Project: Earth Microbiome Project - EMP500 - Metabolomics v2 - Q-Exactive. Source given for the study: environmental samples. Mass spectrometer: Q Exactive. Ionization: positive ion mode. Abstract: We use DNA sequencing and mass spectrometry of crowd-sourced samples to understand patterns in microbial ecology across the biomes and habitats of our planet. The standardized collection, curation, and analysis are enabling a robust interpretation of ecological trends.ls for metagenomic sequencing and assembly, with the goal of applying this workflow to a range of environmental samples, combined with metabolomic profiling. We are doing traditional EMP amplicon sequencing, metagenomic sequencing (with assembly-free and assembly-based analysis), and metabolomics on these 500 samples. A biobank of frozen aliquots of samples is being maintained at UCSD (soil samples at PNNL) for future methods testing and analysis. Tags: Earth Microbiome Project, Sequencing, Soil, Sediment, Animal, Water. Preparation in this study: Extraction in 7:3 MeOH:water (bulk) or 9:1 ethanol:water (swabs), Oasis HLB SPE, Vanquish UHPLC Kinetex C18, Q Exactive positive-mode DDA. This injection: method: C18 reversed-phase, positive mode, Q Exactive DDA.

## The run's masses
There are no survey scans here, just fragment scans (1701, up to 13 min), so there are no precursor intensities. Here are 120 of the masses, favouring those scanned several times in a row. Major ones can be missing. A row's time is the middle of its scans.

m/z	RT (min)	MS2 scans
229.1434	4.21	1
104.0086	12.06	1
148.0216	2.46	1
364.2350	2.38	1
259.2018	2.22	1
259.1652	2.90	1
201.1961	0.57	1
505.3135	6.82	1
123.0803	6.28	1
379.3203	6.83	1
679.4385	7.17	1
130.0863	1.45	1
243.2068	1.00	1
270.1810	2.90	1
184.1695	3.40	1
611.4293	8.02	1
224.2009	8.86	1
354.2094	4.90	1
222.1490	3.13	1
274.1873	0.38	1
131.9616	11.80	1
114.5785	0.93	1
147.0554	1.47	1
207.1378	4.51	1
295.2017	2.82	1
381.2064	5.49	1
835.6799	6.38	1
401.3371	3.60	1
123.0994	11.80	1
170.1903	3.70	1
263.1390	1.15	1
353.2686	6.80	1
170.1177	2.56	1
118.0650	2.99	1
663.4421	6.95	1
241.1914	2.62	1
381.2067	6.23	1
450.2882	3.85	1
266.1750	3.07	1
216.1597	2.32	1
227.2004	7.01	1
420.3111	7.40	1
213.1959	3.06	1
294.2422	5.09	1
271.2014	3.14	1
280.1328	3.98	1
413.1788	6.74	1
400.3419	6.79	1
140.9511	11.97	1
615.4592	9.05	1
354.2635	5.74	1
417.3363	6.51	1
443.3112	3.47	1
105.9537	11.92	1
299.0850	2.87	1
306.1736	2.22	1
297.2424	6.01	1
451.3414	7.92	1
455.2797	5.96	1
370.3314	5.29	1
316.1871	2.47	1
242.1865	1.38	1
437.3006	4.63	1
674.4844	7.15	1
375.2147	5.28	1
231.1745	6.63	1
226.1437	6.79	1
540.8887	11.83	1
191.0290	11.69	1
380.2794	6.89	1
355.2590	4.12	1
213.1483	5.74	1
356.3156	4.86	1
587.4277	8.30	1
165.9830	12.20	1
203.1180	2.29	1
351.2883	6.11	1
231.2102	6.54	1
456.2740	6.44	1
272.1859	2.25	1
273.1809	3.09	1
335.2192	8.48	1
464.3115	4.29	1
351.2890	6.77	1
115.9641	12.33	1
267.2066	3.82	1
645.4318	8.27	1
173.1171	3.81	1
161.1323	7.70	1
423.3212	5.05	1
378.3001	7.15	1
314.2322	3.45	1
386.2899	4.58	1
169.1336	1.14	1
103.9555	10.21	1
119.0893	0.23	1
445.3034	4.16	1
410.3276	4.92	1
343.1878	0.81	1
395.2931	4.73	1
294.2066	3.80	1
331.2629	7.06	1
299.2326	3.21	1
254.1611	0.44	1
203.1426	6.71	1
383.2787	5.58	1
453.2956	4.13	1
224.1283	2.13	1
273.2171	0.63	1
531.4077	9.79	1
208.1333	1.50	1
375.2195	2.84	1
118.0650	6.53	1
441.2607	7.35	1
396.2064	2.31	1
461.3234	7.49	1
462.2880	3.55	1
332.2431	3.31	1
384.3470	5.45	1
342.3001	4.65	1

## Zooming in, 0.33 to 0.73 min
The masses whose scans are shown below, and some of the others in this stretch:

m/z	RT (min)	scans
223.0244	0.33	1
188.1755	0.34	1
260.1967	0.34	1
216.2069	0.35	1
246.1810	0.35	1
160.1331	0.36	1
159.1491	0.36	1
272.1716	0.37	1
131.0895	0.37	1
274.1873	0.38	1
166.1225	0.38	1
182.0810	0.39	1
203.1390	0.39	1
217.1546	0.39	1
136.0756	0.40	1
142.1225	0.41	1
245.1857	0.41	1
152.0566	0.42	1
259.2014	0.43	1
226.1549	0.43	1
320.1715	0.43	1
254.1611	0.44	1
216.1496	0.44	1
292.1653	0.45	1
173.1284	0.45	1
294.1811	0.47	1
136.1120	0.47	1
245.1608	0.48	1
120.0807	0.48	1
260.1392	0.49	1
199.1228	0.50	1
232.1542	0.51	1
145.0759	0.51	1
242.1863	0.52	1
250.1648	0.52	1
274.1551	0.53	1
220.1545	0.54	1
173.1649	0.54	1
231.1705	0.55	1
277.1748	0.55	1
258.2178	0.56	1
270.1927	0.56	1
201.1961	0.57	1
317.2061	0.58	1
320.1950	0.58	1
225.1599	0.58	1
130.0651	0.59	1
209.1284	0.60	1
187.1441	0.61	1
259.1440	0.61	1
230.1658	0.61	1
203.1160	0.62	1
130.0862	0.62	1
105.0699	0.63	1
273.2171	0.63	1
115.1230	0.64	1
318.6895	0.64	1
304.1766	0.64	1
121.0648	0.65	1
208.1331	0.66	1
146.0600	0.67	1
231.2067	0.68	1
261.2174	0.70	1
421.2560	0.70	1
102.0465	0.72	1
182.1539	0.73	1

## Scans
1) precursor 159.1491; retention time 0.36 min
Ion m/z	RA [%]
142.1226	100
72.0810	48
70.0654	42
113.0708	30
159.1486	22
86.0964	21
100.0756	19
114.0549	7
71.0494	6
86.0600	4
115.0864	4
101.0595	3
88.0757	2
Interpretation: Ion C8H19N2O+, likely [M+H]+ of C8H18N2O; structure open. Confidence 0.96. Class: Carboximidic acids and derivatives.
Possible structures for C8H18N2O [M+H]+ (probability): CCC=C(O)NCCCCN (in silico) (12%); something else (88%)
Peaks: 159.1486 precursor; 142.1226 C8H16NO+ loss of NH3; 100.0756 C5H10NO+ loss of C3H9N; 86.0964 C5H12N+ loss of C3H7NO; 86.0600 C4H8NO+ loss of C4H11N; 72.0810 C4H10N+ loss of C4H9NO; 71.0494 C4H7O+ loss of C4H12N2; 70.0654 C4H8N+ loss of C4H11NO

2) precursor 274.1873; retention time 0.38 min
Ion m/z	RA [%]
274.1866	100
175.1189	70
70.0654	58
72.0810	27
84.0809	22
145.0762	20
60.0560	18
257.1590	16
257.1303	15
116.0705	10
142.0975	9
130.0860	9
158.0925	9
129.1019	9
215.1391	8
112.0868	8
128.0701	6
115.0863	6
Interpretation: Ion C11H24N5O3+, likely [M+H]+ of C11H23N5O3; structure open. Confidence 0.95.
Peaks: 274.1866 precursor; 215.1391 C10H19N2O3+ loss of CH5N3; 175.1189 C6H15N4O2+ loss of C5H9NO; 158.0925 C6H12N3O2+ loss of C5H12N2O; 145.0762 C9H9N2+; 142.0975 C6H12N3O+ loss of C5H12N2O2; 130.0860 C6H12NO2+ loss of C5H12N4O; 129.1019 C6H13N2O+ loss of C5H11N3O2; 128.0701 C6H10NO2+ loss of C5H14N4O; 116.0705 C5H10NO2+ loss of C6H14N4O; 115.0863 C5H11N2O+ loss of C6H13N3O2; 112.0868 C5H10N3+ loss of C6H14N2O3; 84.0809 C5H10N+ loss of C6H14N4O3; 72.0810 C4H10N+; 70.0654 C4H8N+

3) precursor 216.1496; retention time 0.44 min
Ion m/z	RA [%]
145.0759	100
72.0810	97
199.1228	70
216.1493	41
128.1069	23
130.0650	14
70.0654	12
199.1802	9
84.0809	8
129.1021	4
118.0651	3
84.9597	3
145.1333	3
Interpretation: Ion formula C13H18N3+; adduct and structure open. Confidence 0.99.
Peaks: 216.1493 precursor; 199.1228 C13H15N2+ loss of NH3; 145.0759 C9H9N2+ loss of C4H9N; 130.0650 C9H8N+ loss of C4H10N2; 84.0809 C5H10N+ loss of C8H8N2; 72.0810 C4H10N+ loss of C9H8N2; 70.0654 C4H8N+ loss of C9H10N2

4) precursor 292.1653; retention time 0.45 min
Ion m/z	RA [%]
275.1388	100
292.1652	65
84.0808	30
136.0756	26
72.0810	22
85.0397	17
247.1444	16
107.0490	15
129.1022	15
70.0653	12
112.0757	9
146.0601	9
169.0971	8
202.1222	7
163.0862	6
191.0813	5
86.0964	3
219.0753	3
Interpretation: Ion formula C15H22N3O3+; adduct and structure open. Confidence 0.99. Class: Carboxylic acids and derivatives.
Peaks: 292.1652 precursor; 275.1388 C15H19N2O3+ loss of NH3; 247.1444 C14H19N2O2+ loss of CH3NO; 202.1222 C13H16NO+ loss of C2H6N2O2; 191.0813 C10H11N2O2+ loss of C5H11NO; 169.0971 C8H13N2O2+ loss of C7H9NO; 163.0862 C9H11N2O+ loss of C6H11NO2; 146.0601 C9H8NO+ loss of C6H14N2O2; 136.0756 C8H10NO+ loss of C7H12N2O2; 129.1022 C6H13N2O+ loss of C9H9NO2; 112.0757 C6H10NO+ loss of C9H12N2O2; 107.0490 C7H7O+ loss of C8H15N3O2; 85.0397 C3H5N2O+; 84.0808 C5H10N+; 72.0810 C4H10N+; 70.0653 C4H8N+

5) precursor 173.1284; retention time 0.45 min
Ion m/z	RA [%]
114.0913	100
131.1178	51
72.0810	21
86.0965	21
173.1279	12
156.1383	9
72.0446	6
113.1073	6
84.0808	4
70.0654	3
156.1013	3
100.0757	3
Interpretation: [M+H]+, C8H16N2O2, CC(=O)NCCCCNC(C)=O, N-(4-acetamidobutyl)acetamide [level 2].
Peaks: 173.1279 precursor; 131.1178 C6H15N2O+ loss of C2H2O; 114.0913 C6H12NO+ from *CCCCNC(C)=O; 113.1073 C6H13N2+ loss of C2H4O2; 100.0757 C5H10NO+ from *CCCNC(C)=O; 86.0965 C5H12N+ loss of C3H5NO2; 84.0808 C5H10N+ loss of C3H7NO2; 72.0810 C4H10N+ loss of C4H7NO2; 72.0446 C3H6NO+ loss of C5H11NO; 70.0654 C4H8N+ loss of C4H9NO2

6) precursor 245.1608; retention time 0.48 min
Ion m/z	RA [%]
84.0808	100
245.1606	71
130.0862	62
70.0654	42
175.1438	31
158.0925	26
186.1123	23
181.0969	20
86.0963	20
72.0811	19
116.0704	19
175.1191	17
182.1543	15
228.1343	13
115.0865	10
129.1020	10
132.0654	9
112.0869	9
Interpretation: Ion C10H21N4O3+, likely [M+H]+ of C10H20N4O3; structure open. Confidence 0.90.
Peaks: 245.1606 precursor; 228.1343 C10H18N3O3+ loss of NH3; 186.1123 C9H16NO3+ loss of CH5N3; 181.0969 C9H13N2O2+; 175.1438 C8H19N2O2+ loss of C2H2N2O; 175.1191 C6H15N4O2+ loss of C4H6O; 158.0925 C6H12N3O2+ loss of C4H9NO; 132.0654 C5H10NO3+ loss of C5H11N3; 130.0862 C6H12NO2+ loss of C4H9N3O; 129.1020 C6H13N2O+ loss of C4H8N2O2; 116.0704 C5H10NO2+ loss of C5H11N3O; 115.0865 C5H11N2O+ loss of C5H10N2O2; 112.0869 C5H10N3+ loss of C5H11NO3; 86.0963 C5H12N+ loss of C5H9N3O3; 84.0808 C5H10N+ loss of C5H11N3O3; 72.0811 C4H10N+ loss of C6H11N3O3; 70.0654 C4H8N+ loss of C6H13N3O3

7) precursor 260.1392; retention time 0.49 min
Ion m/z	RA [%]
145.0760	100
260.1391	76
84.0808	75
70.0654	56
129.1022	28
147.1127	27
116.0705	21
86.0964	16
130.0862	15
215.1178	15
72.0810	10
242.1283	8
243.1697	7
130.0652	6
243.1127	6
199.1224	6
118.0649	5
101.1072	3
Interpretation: Ion C14H18N3O2+, likely [M+H]+ of C14H17N3O2; structure open. Confidence 0.70. Class: Carboxylic acids and derivatives.
Possible structures for C14H17N3O2 [M+H]+ (probability): 5-amino-2-(1H-indol-3-ylmethylideneamino)pentanoic acid, NCCCC(N=Cc1c[nH]c2ccccc12)C(=O)O (20%); NC(CCCN=Cc1c[nH]c2ccccc12)C(=O)O (in silico) (10%); something else (70%)
Peaks: 260.1391 precursor; 243.1127 C14H15N2O2+ loss of NH3; 242.1283 C14H16N3O+ loss of H2O; 215.1178 C13H15N2O+ loss of CH3NO; 199.1224 C13H15N2+ loss of CH3NO2; 145.0760 C9H9N2+ loss of C5H9NO2; 130.0862 C6H12NO2+ loss of C8H6N2; 130.0652 C9H8N+ loss of C5H10N2O2; 129.1022 C6H13N2O+ loss of C8H5NO; 118.0649 C8H8N+ loss of C6H10N2O2; 116.0705 C5H10NO2+ loss of C9H8N2; 86.0964 C5H12N+ loss of C9H6N2O2; 84.0808 C5H10N+ loss of C9H8N2O2; 72.0810 C4H10N+ loss of C10H8N2O2; 70.0654 C4H8N+ loss of C10H10N2O2

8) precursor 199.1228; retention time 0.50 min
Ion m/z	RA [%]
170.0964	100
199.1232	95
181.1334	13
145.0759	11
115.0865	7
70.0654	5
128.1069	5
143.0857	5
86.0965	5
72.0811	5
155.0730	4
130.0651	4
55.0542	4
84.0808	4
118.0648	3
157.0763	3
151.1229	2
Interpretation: Ion C13H15N2+, likely [M+H]+ of C13H14N2; structure open. Confidence 0.77.
Possible structures for C13H14N2 [M+H]+ (probability): 3-(1,2,3,6-tetrahydropyridin-4-yl)-1H-indole, C1=C(c2c[nH]c3ccccc23)CCNC1 (38%); something else (62%)
Peaks: 199.1232 precursor; 170.0964 C12H12N+ loss of CH3N; 145.0759 C9H9N2+ loss of C4H6; 143.0857 C11H11+ loss of C2H4N2; 130.0651 C9H8N+ loss of C4H7N; 72.0811 C4H10N+ loss of C9H5N; 70.0654 C4H8N+ loss of C9H7N

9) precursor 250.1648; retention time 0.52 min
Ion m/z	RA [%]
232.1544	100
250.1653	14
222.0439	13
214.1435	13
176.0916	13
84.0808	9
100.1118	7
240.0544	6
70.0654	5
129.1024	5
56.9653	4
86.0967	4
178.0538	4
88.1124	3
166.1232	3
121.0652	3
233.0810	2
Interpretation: Ion C11H24NO5+, likely [M+H]+ of C11H23NO5; structure open. Confidence 0.96.
Possible structures for C11H23NO5 [M+H]+ (probability): 3,4,5,6-tetrahydroxy-2-(pentylamino)hexanal, CCCCCNC(C=O)C(O)C(O)C(O)CO (9%); CC(C)CCNCC1OC(O)(CO)C(O)C1O (4%); CC(C)CCNC(C=O)C(O)C(O)C(O)CO (in silico) (3%); something else (84%)
Peaks: 250.1653 precursor; 232.1544 C11H22NO4+ loss of H2O; 214.1435 C11H20NO3+ loss of 2 H2O; 176.0916 C7H14NO4+ loss of C4H10O; 100.1118 C6H14N+ loss of C5H10O5; 84.0808 C5H10N+ loss of C6H14O5; 70.0654 C4H8N+ loss of C7H16O5

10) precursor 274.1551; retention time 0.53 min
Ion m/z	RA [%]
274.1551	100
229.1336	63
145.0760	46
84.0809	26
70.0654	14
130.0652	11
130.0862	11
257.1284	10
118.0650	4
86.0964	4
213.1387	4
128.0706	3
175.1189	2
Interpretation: Tentative composition C15H20N3O2+. This ion alone may not settle the call. Confidence 0.58.
Peaks: 274.1551 precursor; 257.1284 C15H17N2O2+ loss of NH3; 229.1336 C14H17N2O+ loss of CH3NO; 213.1387 C14H17N2+ loss of CH3NO2; 145.0760 C9H9N2+ loss of C6H11NO2; 130.0862 C6H12NO2+ loss of C9H8N2; 130.0652 C9H8N+ loss of C6H12N2O2; 128.0706 C6H10NO2+ loss of C9H10N2; 118.0650 C8H8N+ loss of C7H12N2O2; 86.0964 C5H12N+ loss of C10H8N2O2; 84.0809 C5H10N+ loss of C10H10N2O2; 70.0654 C4H8N+

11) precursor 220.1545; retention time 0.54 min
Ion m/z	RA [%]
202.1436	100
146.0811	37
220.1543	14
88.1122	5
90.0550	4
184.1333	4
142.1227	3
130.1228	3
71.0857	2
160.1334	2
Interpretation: Ion C10H22NO4+, likely [M+H]+ of C10H21NO4; structure open. Confidence 0.98.
Peaks: 220.1543 precursor; 202.1436 C10H20NO3+ loss of H2O; 146.0811 C6H12NO3+ loss of C4H10O; 90.0550 C3H8NO2+ loss of C7H14O2; 88.1122 C5H14N+ loss of C5H8O4

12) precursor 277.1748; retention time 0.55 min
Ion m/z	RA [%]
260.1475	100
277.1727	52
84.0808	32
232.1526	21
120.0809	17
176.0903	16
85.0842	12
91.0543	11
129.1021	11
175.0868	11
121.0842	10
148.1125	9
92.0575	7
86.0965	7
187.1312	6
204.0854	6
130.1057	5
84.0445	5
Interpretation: Precursor loses NH3 to 260.1475, CH3NO to 232.1526. Low-mass fragments fit 129.1021 C6H13N2O+, 120.0809 C8H10N+, 91.0543 C7H7+, 86.0965 C5H12N+, 84.0808 C5H10N+. Formula: undetermined. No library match.

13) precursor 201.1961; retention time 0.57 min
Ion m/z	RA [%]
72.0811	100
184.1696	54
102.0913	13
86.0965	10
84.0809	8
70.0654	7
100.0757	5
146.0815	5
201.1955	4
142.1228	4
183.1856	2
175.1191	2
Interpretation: Ion C11H25N2O+, likely [M+H]+ of C11H24N2O; structure open. Confidence 0.98.
Possible structures for C11H24N2O [M+H]+ (probability): putrescine-C7:0, CCCCCCC(=O)NCCCCN (in silico) (11%); something else (89%)
Peaks: 201.1955 precursor; 184.1696 C11H22NO+ loss of NH3; 102.0913 C5H12NO+ loss of C6H13N; 100.0757 C5H10NO+ loss of C6H15N; 86.0965 C5H12N+ loss of C6H13NO; 84.0809 C5H10N+ loss of C6H15NO; 72.0811 C4H10N+ loss of C7H15NO; 70.0654 C4H8N+ loss of C7H17NO

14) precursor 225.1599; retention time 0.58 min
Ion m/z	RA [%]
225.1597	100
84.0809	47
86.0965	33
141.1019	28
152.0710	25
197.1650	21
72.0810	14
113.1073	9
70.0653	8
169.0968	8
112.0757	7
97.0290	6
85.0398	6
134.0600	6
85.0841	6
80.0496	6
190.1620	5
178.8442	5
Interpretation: Tentative composition C12H21N2O2+. Confidence 0.86.
Peaks: 225.1597 precursor; 197.1650 C11H21N2O+ loss of CO; 169.0968 C8H13N2O2+ loss of C4H8; 152.0710 C8H10NO2+ loss of C4H11N; 141.1019 C7H13N2O+ loss of C5H8O; 113.1073 C6H13N2+ loss of C6H8O2; 112.0757 C6H10NO+ loss of C6H11NO; 97.0290 C5H5O2+ loss of C7H16N2; 86.0965 C5H12N+ loss of C7H9NO2; 85.0398 C3H5N2O+ loss of C9H16O; 84.0809 C5H10N+ loss of C7H11NO2; 80.0496 C5H6N+ loss of C7H15NO2; 72.0810 C4H10N+ loss of C8H11NO2; 70.0653 C4H8N+ loss of C8H13NO2

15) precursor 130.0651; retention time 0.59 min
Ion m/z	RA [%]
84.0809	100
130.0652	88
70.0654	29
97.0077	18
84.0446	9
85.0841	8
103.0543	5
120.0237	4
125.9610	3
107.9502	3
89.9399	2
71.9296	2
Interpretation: Tentative composition C9H8N+. This scan alone may not settle the call.

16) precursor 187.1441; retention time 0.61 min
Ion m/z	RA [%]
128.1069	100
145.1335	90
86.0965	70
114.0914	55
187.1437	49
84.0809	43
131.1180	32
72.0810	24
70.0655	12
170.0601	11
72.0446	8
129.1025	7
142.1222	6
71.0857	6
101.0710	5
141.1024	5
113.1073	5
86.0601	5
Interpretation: Ion formula C9H19N2O2+; adduct and structure open. Confidence 1.00.
Peaks: 187.1437 precursor; 145.1335 C7H17N2O+ loss of C2H2O; 142.1222 C8H16NO+ loss of CH3NO; 141.1024 C7H13N2O+ loss of C2H6O; 131.1180 C6H15N2O+ loss of C3H4O; 129.1025 C6H13N2O+ loss of C3H6O; 128.1069 C7H14NO+ loss of C2H5NO; 114.0914 C6H12NO+ loss of C3H7NO; 113.1073 C6H13N2+ loss of C3H6O2; 101.0710 C4H9N2O+ loss of C5H10O; 86.0965 C5H12N+ loss of C4H7NO2; 86.0601 C4H8NO+ loss of C5H11NO; 84.0809 C5H10N+ loss of C4H9NO2; 72.0810 C4H10N+ loss of C5H9NO2; 72.0446 C3H6NO+ loss of C6H13NO; 71.0857 C5H11+ loss of C4H8N2O2; 70.0655 C4H8N+ loss of C5H11NO2

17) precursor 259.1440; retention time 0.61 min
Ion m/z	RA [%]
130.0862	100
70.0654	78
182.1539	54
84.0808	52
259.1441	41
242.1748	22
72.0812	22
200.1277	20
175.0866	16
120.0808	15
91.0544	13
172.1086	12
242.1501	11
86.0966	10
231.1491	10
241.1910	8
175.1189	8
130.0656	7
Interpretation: Ion C15H19N2O2+, likely [M+H]+ of C15H18N2O2; structure open. Confidence 0.80.
Peaks: 259.1441 precursor; 231.1491 C14H19N2O+ loss of CO; 175.0866 C10H11N2O+ loss of C5H8O; 130.0862 C6H12NO2+ loss of C9H7N; 130.0656 C9H8N+ loss of C6H11NO2; 120.0808 C8H10N+ loss of C7H9NO2; 91.0544 C7H7+ loss of C8H12N2O2; 86.0966 C5H12N+ loss of C10H7NO2; 84.0808 C5H10N+ loss of C10H9NO2; 72.0812 C4H10N+ loss of C11H9NO2; 70.0654 C4H8N+ loss of C11H11NO2

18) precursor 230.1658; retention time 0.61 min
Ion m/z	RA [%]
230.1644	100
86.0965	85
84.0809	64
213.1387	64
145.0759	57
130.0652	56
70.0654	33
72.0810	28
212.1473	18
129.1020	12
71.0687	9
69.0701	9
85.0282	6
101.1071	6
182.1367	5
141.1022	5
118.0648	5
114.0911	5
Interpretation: Ion C14H20N3+, likely [M+H]+ of C14H19N3; structure open. Confidence 0.71.
Peaks: 230.1644 precursor; 213.1387 C14H17N2+ loss of NH3; 145.0759 C9H9N2+ loss of C5H11N; 130.0652 C9H8N+ loss of C5H12N2; 118.0648 C8H8N+ loss of C6H12N2; 101.1071 C5H13N2+ loss of C9H7N; 86.0965 C5H12N+ loss of C9H8N2; 84.0809 C5H10N+ loss of C9H10N2; 72.0810 C4H10N+ loss of C10H10N2; 70.0654 C4H8N+ loss of C10H12N2; 69.0701 C5H9+ loss of C9H11N3

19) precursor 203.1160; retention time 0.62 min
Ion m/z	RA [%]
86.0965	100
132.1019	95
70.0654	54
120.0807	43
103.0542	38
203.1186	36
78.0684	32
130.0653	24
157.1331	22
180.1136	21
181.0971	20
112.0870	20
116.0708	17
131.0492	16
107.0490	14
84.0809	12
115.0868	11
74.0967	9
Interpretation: Low-mass fragments fit 132.1019 C6H14NO2+, 120.0807 C8H10N+, 116.0708 C5H10NO2+, 115.0868 C5H11N2O+, 107.0490 C7H7O+, 103.0542 C8H7+, 86.0965 C5H12N+, 84.0809 C5H10N+, 74.0967 C4H12N+, 70.0654 C4H8N+. Formula: undetermined. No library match.

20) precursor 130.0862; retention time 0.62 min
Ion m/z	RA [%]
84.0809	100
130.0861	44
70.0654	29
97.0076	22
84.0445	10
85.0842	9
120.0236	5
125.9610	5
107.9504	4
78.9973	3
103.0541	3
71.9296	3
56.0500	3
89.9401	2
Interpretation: Ion C6H12NO2+, likely [M+H]+ of C6H11NO2; structure open. This scan alone may not settle the call. Confidence 0.92.
Possible structures for C6H11NO2 [M+H]+ (probability): Pipecolic acid, O=C(O)C1CCCCN1 (44%); N-Methyl-L-proline, CN1CCCC1C(=O)O (4%); something else (52%)
Peaks: 130.0861 precursor; 84.0809 C5H10N+ loss of CH2O2; 84.0445 C4H6NO+ loss of C2H6O; 70.0654 C4H8N+ loss of C2H4O2

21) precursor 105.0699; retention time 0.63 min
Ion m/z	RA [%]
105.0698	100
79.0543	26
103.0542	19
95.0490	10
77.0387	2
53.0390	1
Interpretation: Ion formula C8H9+; adduct and structure open.

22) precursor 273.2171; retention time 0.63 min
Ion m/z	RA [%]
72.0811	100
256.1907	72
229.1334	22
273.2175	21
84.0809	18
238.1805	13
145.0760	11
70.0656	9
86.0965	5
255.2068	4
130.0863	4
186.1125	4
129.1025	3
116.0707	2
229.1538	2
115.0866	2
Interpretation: Ion C14H29N2O3+, likely [M+H]+ of C14H28N2O3; structure open. Confidence 0.86.
Possible structures for C14H28N2O3 [M+H]+ (probability): NCCCCNC(=O)CCCCCCCCC(=O)O (in silico) (18%); something else (82%)
Peaks: 273.2175 precursor; 256.1907 C14H26NO3+ loss of NH3; 255.2068 C14H27N2O2+ loss of H2O; 238.1805 C14H24NO2+ loss of H2O + NH3; 130.0863 C6H12NO2+ loss of C8H17NO; 86.0965 C5H12N+ loss of C9H17NO3; 84.0809 C5H10N+ loss of C9H19NO3; 72.0811 C4H10N+; 70.0656 C4H8N+

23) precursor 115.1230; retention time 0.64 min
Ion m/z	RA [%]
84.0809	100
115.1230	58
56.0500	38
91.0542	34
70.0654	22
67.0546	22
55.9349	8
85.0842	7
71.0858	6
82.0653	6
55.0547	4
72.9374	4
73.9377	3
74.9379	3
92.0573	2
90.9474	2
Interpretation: Ion C6H15N2+, likely [M+H]+ of C6H14N2; structure open. Confidence 0.95.
Peaks: 115.1230 precursor; 84.0809 C5H10N+ loss of CH5N; 71.0858 C5H11+ loss of CH4N2; 70.0654 C4H8N+ loss of C2H7N; 56.0500 C3H6N+ loss of C3H9N; 55.0547 C4H7+ loss of C2H8N2

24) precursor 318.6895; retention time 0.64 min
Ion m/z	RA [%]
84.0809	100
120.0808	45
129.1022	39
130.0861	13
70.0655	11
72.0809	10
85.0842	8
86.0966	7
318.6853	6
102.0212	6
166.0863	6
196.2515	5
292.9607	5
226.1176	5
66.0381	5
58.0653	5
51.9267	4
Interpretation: Low-mass fragments fit 86.0966 C5H12N+, 84.0809 C5H10N+, 72.0809 C4H10N+, 70.0655 C4H8N+. Formula: undetermined. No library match.

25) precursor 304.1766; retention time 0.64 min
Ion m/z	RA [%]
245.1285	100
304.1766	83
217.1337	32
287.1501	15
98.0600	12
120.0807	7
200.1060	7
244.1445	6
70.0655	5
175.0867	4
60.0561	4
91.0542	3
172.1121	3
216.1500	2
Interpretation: Ion formula C15H22N5O2+; adduct and structure open. Confidence 1.00. Class: Carboxylic acids and derivatives.
Peaks: 304.1766 precursor; 287.1501 C15H19N4O2+ loss of NH3; 245.1285 C14H17N2O2+ loss of CH5N3; 244.1445 C14H18N3O+ loss of CH4N2O; 217.1337 C13H17N2O+ loss of C2H5N3O; 200.1060 C13H14NO+ loss of C2H8N4O; 175.0867 C10H11N2O+ loss of C5H11N3O; 120.0807 C8H10N+ loss of C7H12N4O2; 98.0600 C5H8NO+; 70.0655 C4H8N+

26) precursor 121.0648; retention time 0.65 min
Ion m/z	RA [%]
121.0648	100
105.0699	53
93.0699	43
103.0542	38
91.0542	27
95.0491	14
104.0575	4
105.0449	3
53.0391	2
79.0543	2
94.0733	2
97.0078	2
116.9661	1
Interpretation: Ion formula C8H9O+; adduct and structure open. Confidence 1.00.
Peaks: 121.0648 precursor; 103.0542 C8H7+ loss of H2O; 95.0491 C6H7O+ loss of C2H2; 93.0699 C7H9+ loss of CO; 91.0542 C7H7+ loss of CH2O; 79.0543 C6H7+ loss of C2H2O; 53.0391 C4H5+ loss of C4H4O

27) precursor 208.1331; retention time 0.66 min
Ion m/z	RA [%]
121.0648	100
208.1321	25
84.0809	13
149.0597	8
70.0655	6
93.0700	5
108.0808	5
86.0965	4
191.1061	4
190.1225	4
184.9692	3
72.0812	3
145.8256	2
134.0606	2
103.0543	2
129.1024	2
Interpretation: Level 3: related to the [M+H]+ ion of 3-hydroxypentanoyl tyramine, CCC(O)CC(=O)NCCc1ccc(O)cc1, with -CH2O (-30.0106 Da). Formula C12H17NO2, [M+H]+. The link is tentative.
Peaks: 208.1321 precursor; 190.1225 C12H16NO+ loss of H2O; 134.0606 C8H8NO+ loss of C4H10O; 121.0648 C8H9O+ loss of C4H9NO; 108.0808 C7H10N+ loss of C5H8O2; 103.0543 C8H7+ loss of C4H11NO2; 93.0700 C7H9+ loss of C5H9NO2; 70.0655 C4H8N+ loss of C8H10O2

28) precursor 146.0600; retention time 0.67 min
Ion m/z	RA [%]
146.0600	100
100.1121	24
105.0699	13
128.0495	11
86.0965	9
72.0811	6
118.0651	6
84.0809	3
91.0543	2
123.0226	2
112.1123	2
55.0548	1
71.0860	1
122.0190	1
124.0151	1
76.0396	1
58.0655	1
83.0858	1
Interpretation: Ion formula C9H8NO+; adduct and structure open. May be an in-source fragment.

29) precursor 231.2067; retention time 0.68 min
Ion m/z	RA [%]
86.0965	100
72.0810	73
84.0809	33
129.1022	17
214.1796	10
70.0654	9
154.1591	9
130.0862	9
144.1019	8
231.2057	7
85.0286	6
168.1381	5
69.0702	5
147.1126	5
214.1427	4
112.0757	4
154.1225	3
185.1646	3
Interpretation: Ion formula C12H27N2O2+; adduct and structure open. Confidence 0.99.
Peaks: 231.2057 precursor; 214.1796 C12H24NO2+ loss of NH3; 168.1381 C10H18NO+; 154.1591 C10H20N+ loss of C2H7NO2; 147.1126 C6H15N2O2+ loss of C6H12; 144.1019 C7H14NO2+ loss of C5H13N; 130.0862 C6H12NO2+ loss of C6H15N; 129.1022 C6H13N2O+ loss of C6H14O; 86.0965 C5H12N+ loss of C7H15NO2; 85.0286 C4H5O2+; 84.0809 C5H10N+ loss of C7H17NO2; 72.0810 C4H10N+ loss of C8H17NO2; 70.0654 C4H8N+ loss of C8H19NO2; 69.0702 C5H9+ loss of C7H18N2O2

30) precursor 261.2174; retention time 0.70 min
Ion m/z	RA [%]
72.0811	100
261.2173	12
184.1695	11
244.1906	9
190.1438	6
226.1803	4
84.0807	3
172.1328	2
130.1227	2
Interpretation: Tentative composition C13H29N2O3+. Confidence 0.85.
Peaks: 261.2173 precursor; 244.1906 C13H26NO3+ loss of NH3; 190.1438 C9H20NO3+ loss of C4H9N; 184.1695 C11H22NO+ loss of C2H7NO2; 72.0811 C4H10N+ loss of C9H19NO3

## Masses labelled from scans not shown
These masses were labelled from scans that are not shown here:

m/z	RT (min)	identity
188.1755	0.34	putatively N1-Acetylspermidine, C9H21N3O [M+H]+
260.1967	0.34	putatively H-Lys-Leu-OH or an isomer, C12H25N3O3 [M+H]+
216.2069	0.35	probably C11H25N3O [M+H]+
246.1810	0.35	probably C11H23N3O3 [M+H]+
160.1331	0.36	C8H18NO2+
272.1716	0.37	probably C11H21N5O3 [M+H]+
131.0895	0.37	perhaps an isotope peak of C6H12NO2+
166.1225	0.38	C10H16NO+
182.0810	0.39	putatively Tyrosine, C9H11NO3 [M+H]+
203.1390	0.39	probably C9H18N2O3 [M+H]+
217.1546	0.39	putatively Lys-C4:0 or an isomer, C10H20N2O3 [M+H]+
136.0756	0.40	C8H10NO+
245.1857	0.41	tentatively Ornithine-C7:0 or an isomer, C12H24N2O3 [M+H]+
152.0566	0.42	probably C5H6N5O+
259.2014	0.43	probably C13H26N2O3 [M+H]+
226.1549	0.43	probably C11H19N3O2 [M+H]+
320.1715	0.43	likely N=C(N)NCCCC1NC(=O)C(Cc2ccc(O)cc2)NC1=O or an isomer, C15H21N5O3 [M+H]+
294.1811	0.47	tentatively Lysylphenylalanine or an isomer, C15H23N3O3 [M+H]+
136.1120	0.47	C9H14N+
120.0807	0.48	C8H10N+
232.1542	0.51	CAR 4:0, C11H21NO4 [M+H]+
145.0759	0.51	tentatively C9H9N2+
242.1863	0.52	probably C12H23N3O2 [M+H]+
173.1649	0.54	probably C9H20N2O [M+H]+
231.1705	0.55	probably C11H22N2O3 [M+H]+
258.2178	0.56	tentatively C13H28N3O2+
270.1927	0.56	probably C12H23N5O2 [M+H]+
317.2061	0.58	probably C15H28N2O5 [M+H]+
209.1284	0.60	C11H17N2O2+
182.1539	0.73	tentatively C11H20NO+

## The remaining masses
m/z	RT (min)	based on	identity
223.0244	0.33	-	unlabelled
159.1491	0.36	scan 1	probably C8H18N2O [M+H]+
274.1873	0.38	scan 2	probably C11H23N5O3 [M+H]+
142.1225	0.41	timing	probably [M+H-NH3]+ of the molecule that gives 159.1491 (C8H18N2O)
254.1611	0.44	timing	probably [M+H-H2O]+ of the molecule that gives 272.1716 (C11H21N5O3)
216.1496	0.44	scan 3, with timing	probably [M+NH4]+ of the molecule that gives 199.1228 (C13H14N2)
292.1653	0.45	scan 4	C15H22N3O3+
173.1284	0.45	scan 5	putatively N-(4-acetamidobutyl)acetamide, C8H16N2O2 [M+H]+
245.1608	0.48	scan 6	probably C10H20N4O3 [M+H]+
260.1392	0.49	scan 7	probably C14H17N3O2 [M+H]+
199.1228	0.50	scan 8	probably C13H14N2 [M+H]+
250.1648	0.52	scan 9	probably C11H23NO5 [M+H]+
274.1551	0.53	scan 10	tentatively C15H20N3O2+
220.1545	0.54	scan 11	probably C10H21NO4 [M+H]+
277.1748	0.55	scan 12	unlabelled
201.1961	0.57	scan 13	probably C11H24N2O [M+H]+
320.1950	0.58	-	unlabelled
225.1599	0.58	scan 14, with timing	probably [M+H-NH3]+ of the molecule that gives 242.1863 (C12H23N3O2)
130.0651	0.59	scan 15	tentatively C9H8N+
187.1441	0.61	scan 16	C9H19N2O2+
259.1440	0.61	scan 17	probably C15H18N2O2 [M+H]+
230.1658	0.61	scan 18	probably C14H19N3 [M+H]+
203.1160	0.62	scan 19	unlabelled
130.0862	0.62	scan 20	probably C6H11NO2 [M+H]+
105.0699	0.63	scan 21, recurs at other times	probably C8H9+ (perhaps background, or a peak's tail)
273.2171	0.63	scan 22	probably C14H28N2O3 [M+H]+
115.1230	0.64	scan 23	probably C6H14N2 [M+H]+
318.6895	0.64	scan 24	unlabelled
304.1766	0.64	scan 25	C15H22N5O2+
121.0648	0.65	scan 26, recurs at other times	C8H9O+ (perhaps background, or a peak's tail)
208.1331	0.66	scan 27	probably C12H17NO2 [M+H]+
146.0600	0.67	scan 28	probably C9H8NO+
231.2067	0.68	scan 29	C12H27N2O2+
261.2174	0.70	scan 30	tentatively C13H29N2O3+
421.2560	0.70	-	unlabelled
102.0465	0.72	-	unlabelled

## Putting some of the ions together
- At 0.36 min, 2 masses probably come from one molecule, C8H18N2O: 159.1491 [M+H]+ and 142.1225 [M+H-NH3]+.
- At 0.37 min, 2 masses probably come from one molecule, C11H21N5O3: 272.1716 [M+H]+ and 254.1611 [M+H-H2O]+.
- At 0.50 min, 2 masses probably come from one molecule, C13H14N2: 199.1228 [M+H]+ and 216.1496 [M+NH4]+.
- At 0.52 min, 2 masses probably come from one molecule, C12H23N3O2: 242.1863 [M+H]+ and 225.1599 [M+H-NH3]+.